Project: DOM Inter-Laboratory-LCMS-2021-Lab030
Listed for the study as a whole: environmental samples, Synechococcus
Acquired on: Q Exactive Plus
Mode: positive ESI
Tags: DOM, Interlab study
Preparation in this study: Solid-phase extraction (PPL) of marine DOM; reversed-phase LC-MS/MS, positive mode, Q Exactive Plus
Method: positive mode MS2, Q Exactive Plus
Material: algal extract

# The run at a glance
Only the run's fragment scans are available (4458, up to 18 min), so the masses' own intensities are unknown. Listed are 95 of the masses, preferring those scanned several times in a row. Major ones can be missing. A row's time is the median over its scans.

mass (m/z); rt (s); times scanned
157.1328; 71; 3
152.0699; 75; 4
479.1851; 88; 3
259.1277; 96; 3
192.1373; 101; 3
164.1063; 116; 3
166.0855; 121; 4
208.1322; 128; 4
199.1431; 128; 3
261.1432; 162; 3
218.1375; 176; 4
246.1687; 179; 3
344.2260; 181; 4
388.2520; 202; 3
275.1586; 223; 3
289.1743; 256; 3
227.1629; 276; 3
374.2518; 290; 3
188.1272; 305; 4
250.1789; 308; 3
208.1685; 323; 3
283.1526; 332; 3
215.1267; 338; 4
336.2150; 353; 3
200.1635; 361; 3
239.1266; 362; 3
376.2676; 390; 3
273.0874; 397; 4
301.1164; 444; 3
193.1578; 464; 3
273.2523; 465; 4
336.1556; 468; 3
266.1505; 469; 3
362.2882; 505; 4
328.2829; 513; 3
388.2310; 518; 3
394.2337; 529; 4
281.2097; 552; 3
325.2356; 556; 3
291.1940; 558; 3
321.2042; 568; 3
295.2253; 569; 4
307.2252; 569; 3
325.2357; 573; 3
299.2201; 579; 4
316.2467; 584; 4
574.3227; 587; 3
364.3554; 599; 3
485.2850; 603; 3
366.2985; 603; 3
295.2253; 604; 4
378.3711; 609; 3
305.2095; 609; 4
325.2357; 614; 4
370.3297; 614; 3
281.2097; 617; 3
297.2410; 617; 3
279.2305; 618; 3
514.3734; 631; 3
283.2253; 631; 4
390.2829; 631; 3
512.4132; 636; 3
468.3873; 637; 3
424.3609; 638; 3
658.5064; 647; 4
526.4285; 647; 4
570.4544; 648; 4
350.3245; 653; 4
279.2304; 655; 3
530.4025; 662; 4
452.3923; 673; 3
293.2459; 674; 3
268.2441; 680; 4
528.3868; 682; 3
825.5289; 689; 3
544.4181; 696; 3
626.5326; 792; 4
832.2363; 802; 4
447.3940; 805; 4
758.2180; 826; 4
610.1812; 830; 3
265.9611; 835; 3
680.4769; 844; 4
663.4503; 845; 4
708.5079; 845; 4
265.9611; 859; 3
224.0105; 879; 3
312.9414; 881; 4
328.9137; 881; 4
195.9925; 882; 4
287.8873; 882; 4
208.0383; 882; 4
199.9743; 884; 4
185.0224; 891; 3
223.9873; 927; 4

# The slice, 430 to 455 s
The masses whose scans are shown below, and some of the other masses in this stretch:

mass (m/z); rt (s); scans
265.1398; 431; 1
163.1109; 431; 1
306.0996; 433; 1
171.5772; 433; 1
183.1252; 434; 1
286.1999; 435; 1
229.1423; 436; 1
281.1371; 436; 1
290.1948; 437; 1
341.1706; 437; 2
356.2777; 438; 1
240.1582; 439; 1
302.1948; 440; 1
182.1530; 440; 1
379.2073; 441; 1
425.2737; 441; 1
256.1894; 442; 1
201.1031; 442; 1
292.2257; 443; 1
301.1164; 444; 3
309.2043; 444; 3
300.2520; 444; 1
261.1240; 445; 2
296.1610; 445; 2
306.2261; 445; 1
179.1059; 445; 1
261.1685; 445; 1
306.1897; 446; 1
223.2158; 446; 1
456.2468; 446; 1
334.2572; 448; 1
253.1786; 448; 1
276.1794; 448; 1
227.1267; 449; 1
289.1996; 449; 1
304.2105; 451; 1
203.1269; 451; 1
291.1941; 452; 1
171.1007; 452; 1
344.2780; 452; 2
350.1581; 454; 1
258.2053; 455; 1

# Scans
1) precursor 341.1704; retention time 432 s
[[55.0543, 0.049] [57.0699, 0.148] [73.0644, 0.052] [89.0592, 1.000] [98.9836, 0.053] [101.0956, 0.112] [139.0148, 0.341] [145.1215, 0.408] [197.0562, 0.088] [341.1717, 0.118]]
Best ion formula, uncertain: C14H30O7P+. Confidence 0.75.
Annotated peaks: 55.0543 C4H7+; 57.0699 C4H9+; 73.0644 C4H9O+; 89.0592 C4H9O2+; 98.9836 H4O4P+; 101.0956 C6H13O+; 139.0148 C3H8O4P+; 145.1215 C8H17O2+; 197.0562 C6H14O5P+; 341.1717 C14H30O7P+ (precursor)

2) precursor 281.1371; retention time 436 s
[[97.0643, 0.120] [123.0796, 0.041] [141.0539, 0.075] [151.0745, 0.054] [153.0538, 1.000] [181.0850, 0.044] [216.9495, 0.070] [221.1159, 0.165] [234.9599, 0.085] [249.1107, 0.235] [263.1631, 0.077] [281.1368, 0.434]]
Ion C15H21O5+, likely [M+H]+ of C15H20O5; structure open. Confidence 0.84.
Annotated peaks: 97.0643 C6H9O+; 123.0796 C8H11O+; 141.0539 C7H9O3+; 151.0745 C9H11O2+; 153.0538 C8H9O3+; 181.0850 C10H13O3+; 221.1159 C13H17O3+ (C2H4O2 lost); 249.1107 C14H17O4+ (CH4O lost); 281.1368 C15H21O5+ (precursor)

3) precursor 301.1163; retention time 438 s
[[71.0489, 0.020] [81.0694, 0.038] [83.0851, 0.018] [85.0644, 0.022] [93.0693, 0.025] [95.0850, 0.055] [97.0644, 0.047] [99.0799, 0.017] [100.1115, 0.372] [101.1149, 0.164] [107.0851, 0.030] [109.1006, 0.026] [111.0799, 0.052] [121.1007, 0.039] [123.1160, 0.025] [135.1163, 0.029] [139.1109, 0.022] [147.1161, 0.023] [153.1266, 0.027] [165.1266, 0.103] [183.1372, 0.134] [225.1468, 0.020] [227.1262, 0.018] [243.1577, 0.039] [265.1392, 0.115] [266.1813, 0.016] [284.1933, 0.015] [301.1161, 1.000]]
Ion C13H23ClNaO4+, likely [M+Na]+ of C13H23ClO4; structure open. A better scan would help confirm this. Confidence 0.83.
Annotated peaks: 71.0489 C4H7O+; 81.0694 C6H9+; 83.0851 C6H11+; 85.0644 C5H9O+; 93.0693 C7H9+; 95.0850 C7H11+; 97.0644 C6H9O+; 99.0799 C6H11O+; 107.0851 C8H11+; 109.1006 C8H13+; 111.0799 C7H11O+; 121.1007 C9H13+; 123.1160 C9H15+; 135.1163 C10H15+; 139.1109 C9H15O+; 147.1161 C11H15+; 153.1266 C10H17O+; 165.1266 C11H17O+; 183.1372 C11H19O2+; 225.1468 C13H21O3+; 243.1577 C13H23O4+ (ClNa lost); 265.1392 C13H22NaO4+ (HCl lost); 301.1161 C13H23ClNaO4+ (precursor)

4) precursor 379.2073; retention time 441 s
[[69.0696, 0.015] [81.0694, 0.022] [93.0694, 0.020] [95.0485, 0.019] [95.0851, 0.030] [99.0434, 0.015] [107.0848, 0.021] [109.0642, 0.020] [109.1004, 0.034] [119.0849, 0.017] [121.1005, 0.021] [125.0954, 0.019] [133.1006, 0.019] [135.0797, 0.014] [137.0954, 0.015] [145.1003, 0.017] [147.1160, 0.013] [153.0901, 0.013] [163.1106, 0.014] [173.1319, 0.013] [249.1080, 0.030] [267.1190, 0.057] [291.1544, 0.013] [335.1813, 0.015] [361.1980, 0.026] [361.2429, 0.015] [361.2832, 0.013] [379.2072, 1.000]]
Ion C19H32NaO6+, likely [M+Na]+ of C19H32O6; structure open. Confidence 0.97.
Annotated peaks: 69.0696 C5H9+; 81.0694 C6H9+; 93.0694 C7H9+; 95.0485 C6H7O+; 95.0851 C7H11+; 99.0434 C5H7O2+; 107.0848 C8H11+; 109.0642 C7H9O+; 109.1004 C8H13+; 119.0849 C9H11+; 121.1005 C9H13+; 125.0954 C8H13O+; 133.1006 C10H13+; 135.0797 C9H11O+; 137.0954 C9H13O+; 145.1003 C11H13+; 147.1160 C11H15+; 153.0901 C9H13O2+; 163.1106 C11H15O+; 173.1319 C13H17+; 249.1080 C12H18NaO4+; 267.1190 C12H20NaO5+; 291.1544 C15H24NaO4+ (C4H8O2 lost); 335.1813 C17H28NaO5+ (C2H4O lost); 379.2072 C19H32NaO6+ (precursor)

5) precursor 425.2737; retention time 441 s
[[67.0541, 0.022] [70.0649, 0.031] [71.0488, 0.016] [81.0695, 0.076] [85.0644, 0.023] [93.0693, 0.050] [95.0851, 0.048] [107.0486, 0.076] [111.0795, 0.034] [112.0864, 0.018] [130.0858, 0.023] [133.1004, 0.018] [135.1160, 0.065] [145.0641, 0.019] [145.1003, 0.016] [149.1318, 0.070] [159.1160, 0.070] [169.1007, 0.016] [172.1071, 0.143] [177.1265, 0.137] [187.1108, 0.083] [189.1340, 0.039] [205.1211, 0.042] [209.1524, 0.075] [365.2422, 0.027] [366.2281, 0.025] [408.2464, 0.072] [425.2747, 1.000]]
Ion formula C21H37N4O5+; adduct and structure open. Confidence 0.95.
Annotated peaks: 67.0541 C5H7+; 70.0649 C4H8N+; 71.0488 C4H7O+; 81.0695 C6H9+; 85.0644 C5H9O+; 93.0693 C7H9+; 95.0851 C7H11+; 107.0486 C7H7O+; 111.0795 C7H11O+; 112.0864 C5H10N3+; 130.0858 C6H12NO2+; 133.1004 C10H13+; 135.1160 C10H15+; 145.0641 C10H9O+; 145.1003 C11H13+; 149.1318 C11H17+; 159.1160 C12H15+; 169.1007 C13H13+; 172.1071 C7H14N3O2+; 177.1265 C12H17O+; 187.1108 C13H15O+; 189.1340 C7H17N4O2+; 205.1211 C13H17O2+; 209.1524 C13H21O2+; 365.2422 C20H33N2O4+ (CH4N2O lost); 408.2464 C21H34N3O5+ (NH3 lost); 425.2747 C21H37N4O5+ (precursor)

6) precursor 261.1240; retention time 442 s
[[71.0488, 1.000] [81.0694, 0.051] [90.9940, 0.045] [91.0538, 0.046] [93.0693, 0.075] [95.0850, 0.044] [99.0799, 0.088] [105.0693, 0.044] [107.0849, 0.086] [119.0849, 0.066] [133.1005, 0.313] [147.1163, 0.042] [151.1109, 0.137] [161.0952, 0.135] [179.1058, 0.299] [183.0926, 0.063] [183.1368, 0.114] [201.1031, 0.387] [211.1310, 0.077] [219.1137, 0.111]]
Neutral losses: C2H2O to 219.1137, C2H4O2 to 201.1031. By mass alone: 151.1109 C10H15O+, 133.1005 C10H13+, 119.0849 C9H11+, 107.0849 C8H11+, 99.0799 C6H11O+, 93.0693 C7H9+, 81.0694 C6H9+, 71.0488 C4H7O+. Ranked ion formulas (unconfirmed): C12H22O4P+ 0.29.

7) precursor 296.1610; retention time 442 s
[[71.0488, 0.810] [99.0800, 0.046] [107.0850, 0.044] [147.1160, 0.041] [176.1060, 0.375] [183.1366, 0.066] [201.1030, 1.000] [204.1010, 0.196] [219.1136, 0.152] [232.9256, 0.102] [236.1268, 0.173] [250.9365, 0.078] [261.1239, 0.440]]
Elutes with scan 3, and the two masses fit one molecule, C13H23ClO4, as [M+Na]+ there and [M+NH4]+ here. Without that clue: Neutral losses: H2O + NH3 to 261.1239. By mass alone: 71.0488 C4H7O+. Ranked ion formulas (unconfirmed): C12H27NO5P+ 0.31.

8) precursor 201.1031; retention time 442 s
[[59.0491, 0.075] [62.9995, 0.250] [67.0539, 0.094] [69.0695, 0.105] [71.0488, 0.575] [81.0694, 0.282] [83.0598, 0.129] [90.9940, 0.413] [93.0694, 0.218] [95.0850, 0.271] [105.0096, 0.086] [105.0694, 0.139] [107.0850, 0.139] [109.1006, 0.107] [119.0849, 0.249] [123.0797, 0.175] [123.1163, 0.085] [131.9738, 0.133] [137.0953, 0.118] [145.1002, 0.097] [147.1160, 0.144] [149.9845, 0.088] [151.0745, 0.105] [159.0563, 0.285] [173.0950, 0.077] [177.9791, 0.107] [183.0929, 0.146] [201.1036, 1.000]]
Best ion formula, uncertain: C11H18ClO+. Confidence 0.77.
Annotated peaks: 59.0491 C3H7O+; 62.9995 C2H4Cl+; 67.0539 C5H7+; 69.0695 C5H9+; 71.0488 C4H7O+; 81.0694 C6H9+; 90.9940 C3H4ClO+; 93.0694 C7H9+; 95.0850 C7H11+; 105.0096 C4H6ClO+ (C7H12 lost); 105.0694 C8H9+; 107.0850 C8H11+ (C3H7ClO lost); 109.1006 C8H13+ (C3H5ClO lost); 119.0849 C9H11+; 123.0797 C8H11O+ (C3H7Cl lost); 123.1163 C9H15+ (C2H3ClO lost); 137.0953 C9H13O+ (C2H5Cl lost); 147.1160 C11H15+; 159.0563 C8H12ClO+ (C3H6 lost); 183.0929 C11H16Cl+ (H2O lost); 201.1036 C11H18ClO+ (precursor)

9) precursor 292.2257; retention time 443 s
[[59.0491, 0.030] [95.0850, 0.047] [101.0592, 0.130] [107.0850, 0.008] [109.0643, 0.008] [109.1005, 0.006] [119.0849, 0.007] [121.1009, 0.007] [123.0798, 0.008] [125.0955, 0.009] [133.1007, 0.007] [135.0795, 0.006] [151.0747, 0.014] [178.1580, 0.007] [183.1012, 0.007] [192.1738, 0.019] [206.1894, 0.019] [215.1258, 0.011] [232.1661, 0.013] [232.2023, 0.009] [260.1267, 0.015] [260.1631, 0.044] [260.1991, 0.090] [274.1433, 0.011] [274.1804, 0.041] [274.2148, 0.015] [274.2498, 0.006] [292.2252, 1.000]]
Ion formula C18H30NO2+; adduct and structure open. Confidence 0.95.
Annotated peaks: 59.0491 C3H7O+; 95.0850 C7H11+; 101.0592 C5H9O2+; 107.0850 C8H11+; 109.0643 C7H9O+; 109.1005 C8H13+; 119.0849 C9H11+; 121.1009 C9H13+; 123.0798 C8H11O+; 125.0955 C8H13O+; 133.1007 C10H13+; 135.0795 C9H11O+; 151.0747 C9H11O2+; 178.1580 C12H20N+; 192.1738 C13H22N+; 206.1894 C14H24N+ (C4H6O2 lost); 260.1991 C17H26NO+ (CH4O lost); 274.2148 C18H28NO+ (H2O lost); 292.2252 C18H30NO2+ (precursor)

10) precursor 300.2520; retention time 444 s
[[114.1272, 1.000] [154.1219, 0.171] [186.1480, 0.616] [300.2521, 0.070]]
Best ion formula, uncertain: C17H34NO3+. Confidence 0.86.
Annotated peaks: 114.1272 C7H16N+; 154.1219 C9H16NO+; 186.1480 C10H20NO2+; 300.2521 C17H34NO3+ (precursor)

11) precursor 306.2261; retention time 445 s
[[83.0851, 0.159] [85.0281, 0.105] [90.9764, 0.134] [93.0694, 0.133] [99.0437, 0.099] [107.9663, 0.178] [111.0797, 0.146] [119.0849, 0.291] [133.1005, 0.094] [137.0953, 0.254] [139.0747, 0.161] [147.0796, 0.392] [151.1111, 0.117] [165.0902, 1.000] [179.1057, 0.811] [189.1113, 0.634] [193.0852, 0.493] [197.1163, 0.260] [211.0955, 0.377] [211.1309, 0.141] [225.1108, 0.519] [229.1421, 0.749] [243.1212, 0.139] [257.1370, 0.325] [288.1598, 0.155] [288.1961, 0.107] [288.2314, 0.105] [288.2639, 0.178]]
Best ion formula, uncertain: C15H32NO5+. This ion alone may not settle the call. Confidence 0.73.
Annotated peaks: 83.0851 C6H11+; 85.0281 C4H5O2+; 93.0694 C7H9+; 99.0437 C5H7O2+; 111.0797 C7H11O+; 119.0849 C9H11+; 133.1005 C10H13+; 137.0953 C9H13O+; 139.0747 C8H11O2+; 147.0796 C10H11O+; 151.1111 C10H15O+; 165.0902 C10H13O2+; 189.1113 C9H17O4+; 211.1309 C12H19O3+; 229.1421 C12H21O4+

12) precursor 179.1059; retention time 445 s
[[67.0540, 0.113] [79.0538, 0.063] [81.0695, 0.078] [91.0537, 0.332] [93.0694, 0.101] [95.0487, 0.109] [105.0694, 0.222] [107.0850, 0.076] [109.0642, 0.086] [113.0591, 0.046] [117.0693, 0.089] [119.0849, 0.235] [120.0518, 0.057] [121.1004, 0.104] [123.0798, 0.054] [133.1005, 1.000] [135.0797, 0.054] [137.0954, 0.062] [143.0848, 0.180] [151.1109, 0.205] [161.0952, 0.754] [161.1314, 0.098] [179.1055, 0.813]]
Ion formula C11H15O2+; adduct and structure open. Confidence 0.99.
Annotated peaks: 67.0540 C5H7+; 79.0538 C6H7+; 81.0695 C6H9+ (C5H6O2 lost); 91.0537 C7H7+ (C4H8O2 lost); 93.0694 C7H9+ (C4H6O2 lost); 95.0487 C6H7O+ (C5H8O lost); 105.0694 C8H9+ (C3H6O2 lost); 107.0850 C8H11+ (C3H4O2 lost); 109.0642 C7H9O+ (C4H6O lost); 113.0591 C6H9O2+ (C5H6 lost); 117.0693 C9H9+ (C2H6O2 lost); 119.0849 C9H11+ (C2H4O2 lost); 121.1004 C9H13+ (C2H2O2 lost); 123.0798 C8H11O+ (C3H4O lost); 133.1005 C10H13+ (CH2O2 lost); 135.0797 C9H11O+ (C2H4O lost); 137.0954 C9H13O+ (C2H2O lost); 143.0848 C11H11+ (2 H2O lost); 151.1109 C10H15O+ (CO lost); 161.0952 C11H13O+ (H2O lost); 179.1055 C11H15O2+ (precursor)

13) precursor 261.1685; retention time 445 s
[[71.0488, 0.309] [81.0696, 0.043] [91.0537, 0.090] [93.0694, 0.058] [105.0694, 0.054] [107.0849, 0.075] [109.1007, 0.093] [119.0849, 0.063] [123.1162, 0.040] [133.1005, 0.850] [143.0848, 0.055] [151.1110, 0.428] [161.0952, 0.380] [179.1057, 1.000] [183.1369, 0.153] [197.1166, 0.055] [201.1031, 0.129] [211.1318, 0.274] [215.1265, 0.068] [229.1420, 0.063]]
Ion C13H25O5+, likely [M+H]+ of C13H24O5; structure open. Confidence 0.98.
Annotated peaks: 71.0488 C4H7O+; 81.0696 C6H9+; 91.0537 C7H7+; 93.0694 C7H9+; 105.0694 C8H9+; 107.0849 C8H11+; 109.1007 C8H13+; 119.0849 C9H11+; 123.1162 C9H15+; 133.1005 C10H13+; 143.0848 C11H11+; 151.1110 C10H15O+; 161.0952 C11H13O+; 179.1057 C11H15O2+; 183.1369 C11H19O2+ (C2H6O3 lost); 197.1166 C11H17O3+; 211.1318 C12H19O3+; 215.1265 C11H19O4+ (C2H6O lost); 229.1420 C12H21O4+ (CH4O lost)

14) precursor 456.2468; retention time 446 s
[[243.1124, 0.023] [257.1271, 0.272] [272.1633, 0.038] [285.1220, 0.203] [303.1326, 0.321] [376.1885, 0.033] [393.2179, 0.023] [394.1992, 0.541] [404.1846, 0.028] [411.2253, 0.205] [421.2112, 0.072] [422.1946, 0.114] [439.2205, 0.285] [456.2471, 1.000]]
Ion formula C25H34N3O5+; adduct and structure open. Confidence 0.97.
Annotated peaks: 243.1124 C14H15N2O2+; 257.1271 C15H17N2O2+; 272.1633 C17H22NO2+; 285.1220 C16H17N2O3+; 303.1326 C16H19N2O4+; 376.1885 C24H26NO3+; 394.1992 C24H28NO4+ (CH6N2O lost); 411.2253 C24H31N2O4+ (CH3NO lost); 421.2112 C25H29N2O4+ (H2O + NH3 lost); 439.2205 C25H31N2O5+ (NH3 lost); 456.2471 C25H34N3O5+ (precursor)

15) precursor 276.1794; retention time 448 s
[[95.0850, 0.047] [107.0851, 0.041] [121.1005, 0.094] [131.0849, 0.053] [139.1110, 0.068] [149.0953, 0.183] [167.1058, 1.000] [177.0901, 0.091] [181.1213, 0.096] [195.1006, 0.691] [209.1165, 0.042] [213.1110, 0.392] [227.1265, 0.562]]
Ion formula C13H26NO5+; adduct and structure open. Confidence 1.00.
Annotated peaks: 95.0850 C7H11+; 107.0851 C8H11+; 121.1005 C9H13+; 131.0849 C10H11+; 139.1110 C9H15O+; 149.0953 C10H13O+; 167.1058 C10H15O2+; 177.0901 C11H13O2+; 181.1213 C11H17O2+; 195.1006 C11H15O3+; 209.1165 C12H17O3+; 213.1110 C11H17O4+; 227.1265 C12H19O4+

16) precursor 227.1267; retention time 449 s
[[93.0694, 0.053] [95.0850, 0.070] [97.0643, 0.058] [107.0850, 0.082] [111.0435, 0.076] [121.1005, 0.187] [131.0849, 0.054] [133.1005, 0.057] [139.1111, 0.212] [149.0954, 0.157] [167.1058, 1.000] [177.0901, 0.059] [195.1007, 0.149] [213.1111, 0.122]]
Ion C12H19O4+, likely [M+H]+ of C12H18O4; structure open. Confidence 0.98.
Annotated peaks: 93.0694 C7H9+; 95.0850 C7H11+; 97.0643 C6H9O+; 107.0850 C8H11+; 111.0435 C6H7O2+; 121.1005 C9H13+; 131.0849 C10H11+; 133.1005 C10H13+ (C2H6O4 lost); 139.1111 C9H15O+ (C3H4O3 lost); 149.0954 C10H13O+ (C2H6O3 lost); 167.1058 C10H15O2+ (C2H4O2 lost); 177.0901 C11H13O2+; 195.1007 C11H15O3+ (CH4O lost); 213.1111 C11H17O4+ (CH2 lost)

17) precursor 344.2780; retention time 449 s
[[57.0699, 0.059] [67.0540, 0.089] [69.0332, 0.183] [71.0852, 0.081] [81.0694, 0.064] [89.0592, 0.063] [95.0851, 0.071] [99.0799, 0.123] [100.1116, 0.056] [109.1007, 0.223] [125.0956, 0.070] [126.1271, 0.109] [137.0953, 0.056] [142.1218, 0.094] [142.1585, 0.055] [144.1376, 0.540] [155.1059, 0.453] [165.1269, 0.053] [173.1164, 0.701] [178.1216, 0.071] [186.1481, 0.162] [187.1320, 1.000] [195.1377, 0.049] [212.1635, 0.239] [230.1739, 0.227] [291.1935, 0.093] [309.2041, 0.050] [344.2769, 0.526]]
Best ion formula, uncertain: C19H38NO4+. Confidence 0.61.
Annotated peaks: 57.0699 C4H9+; 67.0540 C5H7+; 69.0332 C4H5O+; 71.0852 C5H11+; 81.0694 C6H9+; 95.0851 C7H11+; 99.0799 C6H11O+; 100.1116 C6H14N+; 109.1007 C8H13+; 125.0956 C8H13O+; 126.1271 C8H16N+; 137.0953 C9H13O+; 142.1218 C8H16NO+; 142.1585 C9H20N+; 144.1376 C8H18NO+; 155.1059 C9H15O2+; 165.1269 C11H17O+; 173.1164 C9H17O3+; 178.1216 C11H16NO+; 186.1481 C10H20NO2+; 187.1320 C10H19O3+; 212.1635 C12H22NO2+; 230.1739 C12H24NO3+; 344.2769 C19H38NO4+ (precursor)

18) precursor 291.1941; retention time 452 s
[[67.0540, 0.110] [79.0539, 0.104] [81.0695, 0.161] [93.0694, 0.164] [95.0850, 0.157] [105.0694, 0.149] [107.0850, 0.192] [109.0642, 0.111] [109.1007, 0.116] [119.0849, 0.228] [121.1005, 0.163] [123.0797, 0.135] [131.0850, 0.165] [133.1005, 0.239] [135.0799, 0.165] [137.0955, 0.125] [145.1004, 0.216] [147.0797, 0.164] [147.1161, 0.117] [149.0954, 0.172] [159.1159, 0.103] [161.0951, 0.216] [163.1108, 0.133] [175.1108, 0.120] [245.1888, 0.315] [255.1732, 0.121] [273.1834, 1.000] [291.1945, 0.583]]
Ion formula C18H27O3+; adduct and structure open. Confidence 1.00.
Annotated peaks: 67.0540 C5H7+; 79.0539 C6H7+; 81.0695 C6H9+; 93.0694 C7H9+; 95.0850 C7H11+; 105.0694 C8H9+; 107.0850 C8H11+; 109.0642 C7H9O+; 109.1007 C8H13+; 119.0849 C9H11+; 121.1005 C9H13+; 123.0797 C8H11O+; 131.0850 C10H11+; 133.1005 C10H13+; 135.0799 C9H11O+; 137.0955 C9H13O+; 145.1004 C11H13+; 147.0797 C10H11O+; 147.1161 C11H15+; 149.0954 C10H13O+; 159.1159 C12H15+; 161.0951 C11H13O+; 163.1108 C11H15O+; 175.1108 C12H15O+; 245.1888 C17H25O+ (CH2O2 lost); 255.1732 C18H23O+ (2 H2O lost); 273.1834 C18H25O2+ (H2O lost); 291.1945 C18H27O3+ (precursor)

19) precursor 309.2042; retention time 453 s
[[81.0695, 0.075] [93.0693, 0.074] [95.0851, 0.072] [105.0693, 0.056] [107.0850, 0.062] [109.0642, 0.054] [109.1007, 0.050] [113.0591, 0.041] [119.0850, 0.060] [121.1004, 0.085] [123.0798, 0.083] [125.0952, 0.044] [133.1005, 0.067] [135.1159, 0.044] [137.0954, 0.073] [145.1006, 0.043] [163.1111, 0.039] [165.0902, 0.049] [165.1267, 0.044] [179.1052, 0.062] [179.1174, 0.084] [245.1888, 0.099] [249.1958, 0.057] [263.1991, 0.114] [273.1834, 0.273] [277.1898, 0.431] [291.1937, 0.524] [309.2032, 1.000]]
Ion formula C18H29O4+; adduct and structure open. Confidence 1.00.
Annotated peaks: 81.0695 C6H9+; 93.0693 C7H9+; 95.0851 C7H11+; 105.0693 C8H9+; 107.0850 C8H11+; 109.0642 C7H9O+; 109.1007 C8H13+; 113.0591 C6H9O2+; 119.0850 C9H11+; 121.1004 C9H13+; 123.0798 C8H11O+; 125.0952 C8H13O+; 133.1005 C10H13+; 135.1159 C10H15+; 137.0954 C9H13O+; 145.1006 C11H13+; 163.1111 C11H15O+; 165.0902 C10H13O2+; 165.1267 C11H17O+; 179.1052 C11H15O2+; 245.1888 C17H25O+ (CH2O2 + H2O lost); 263.1991 C17H27O2+ (CH2O2 lost); 273.1834 C18H25O2+ (2 H2O lost); 291.1937 C18H27O3+ (H2O lost); 309.2032 C18H29O4+ (precursor)

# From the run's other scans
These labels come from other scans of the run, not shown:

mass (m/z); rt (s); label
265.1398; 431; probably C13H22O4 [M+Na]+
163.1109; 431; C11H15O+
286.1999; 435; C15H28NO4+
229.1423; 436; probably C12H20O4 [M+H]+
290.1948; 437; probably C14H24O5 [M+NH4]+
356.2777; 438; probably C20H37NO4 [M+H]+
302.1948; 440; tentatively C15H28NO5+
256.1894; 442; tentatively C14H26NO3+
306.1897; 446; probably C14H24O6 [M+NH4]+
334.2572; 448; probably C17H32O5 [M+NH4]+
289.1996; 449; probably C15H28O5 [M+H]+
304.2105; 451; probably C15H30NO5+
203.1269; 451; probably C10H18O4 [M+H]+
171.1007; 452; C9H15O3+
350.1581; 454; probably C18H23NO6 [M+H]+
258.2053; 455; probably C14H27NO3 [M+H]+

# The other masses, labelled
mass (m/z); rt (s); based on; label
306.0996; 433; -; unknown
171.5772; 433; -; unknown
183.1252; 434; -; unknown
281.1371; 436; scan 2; probably C15H20O5 [M+H]+
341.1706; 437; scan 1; tentatively C14H30O7P+
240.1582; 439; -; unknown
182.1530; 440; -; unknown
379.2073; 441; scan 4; probably C19H32O6 [M+Na]+
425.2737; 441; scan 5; C21H37N4O5+
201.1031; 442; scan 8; tentatively C11H18ClO+
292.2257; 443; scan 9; C18H30NO2+
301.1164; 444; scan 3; probably C13H23ClO4 [M+Na]+
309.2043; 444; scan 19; C18H29O4+
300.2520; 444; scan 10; tentatively C17H34NO3+
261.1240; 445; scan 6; unknown
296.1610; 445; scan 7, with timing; probably [M+NH4]+ of the molecule that gives 301.1164 (C13H23ClO4)
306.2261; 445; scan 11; tentatively C15H32NO5+
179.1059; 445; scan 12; C11H15O2+
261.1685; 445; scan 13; probably C13H24O5 [M+H]+
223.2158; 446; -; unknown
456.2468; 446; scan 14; C25H34N3O5+
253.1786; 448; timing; probably [M+H-2H2O]+ of the molecule that gives 289.1996 (C15H28O5)
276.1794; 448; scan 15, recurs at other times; C13H26NO5+ (perhaps background, or a peak's tail)
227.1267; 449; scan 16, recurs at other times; probably C12H18O4 [M+H]+ (perhaps background, or a peak's tail)
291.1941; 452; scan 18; C18H27O3+
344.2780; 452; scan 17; tentatively C19H38NO4+

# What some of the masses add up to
- At 444 s, 2 masses probably come from one molecule, C13H23ClO4: 301.1164 [M+Na]+ and 296.1610 [M+NH4]+.
- At 449 s, 2 masses probably come from one molecule, C15H28O5: 289.1996 [M+H]+ and 253.1786 [M+H-2H2O]+.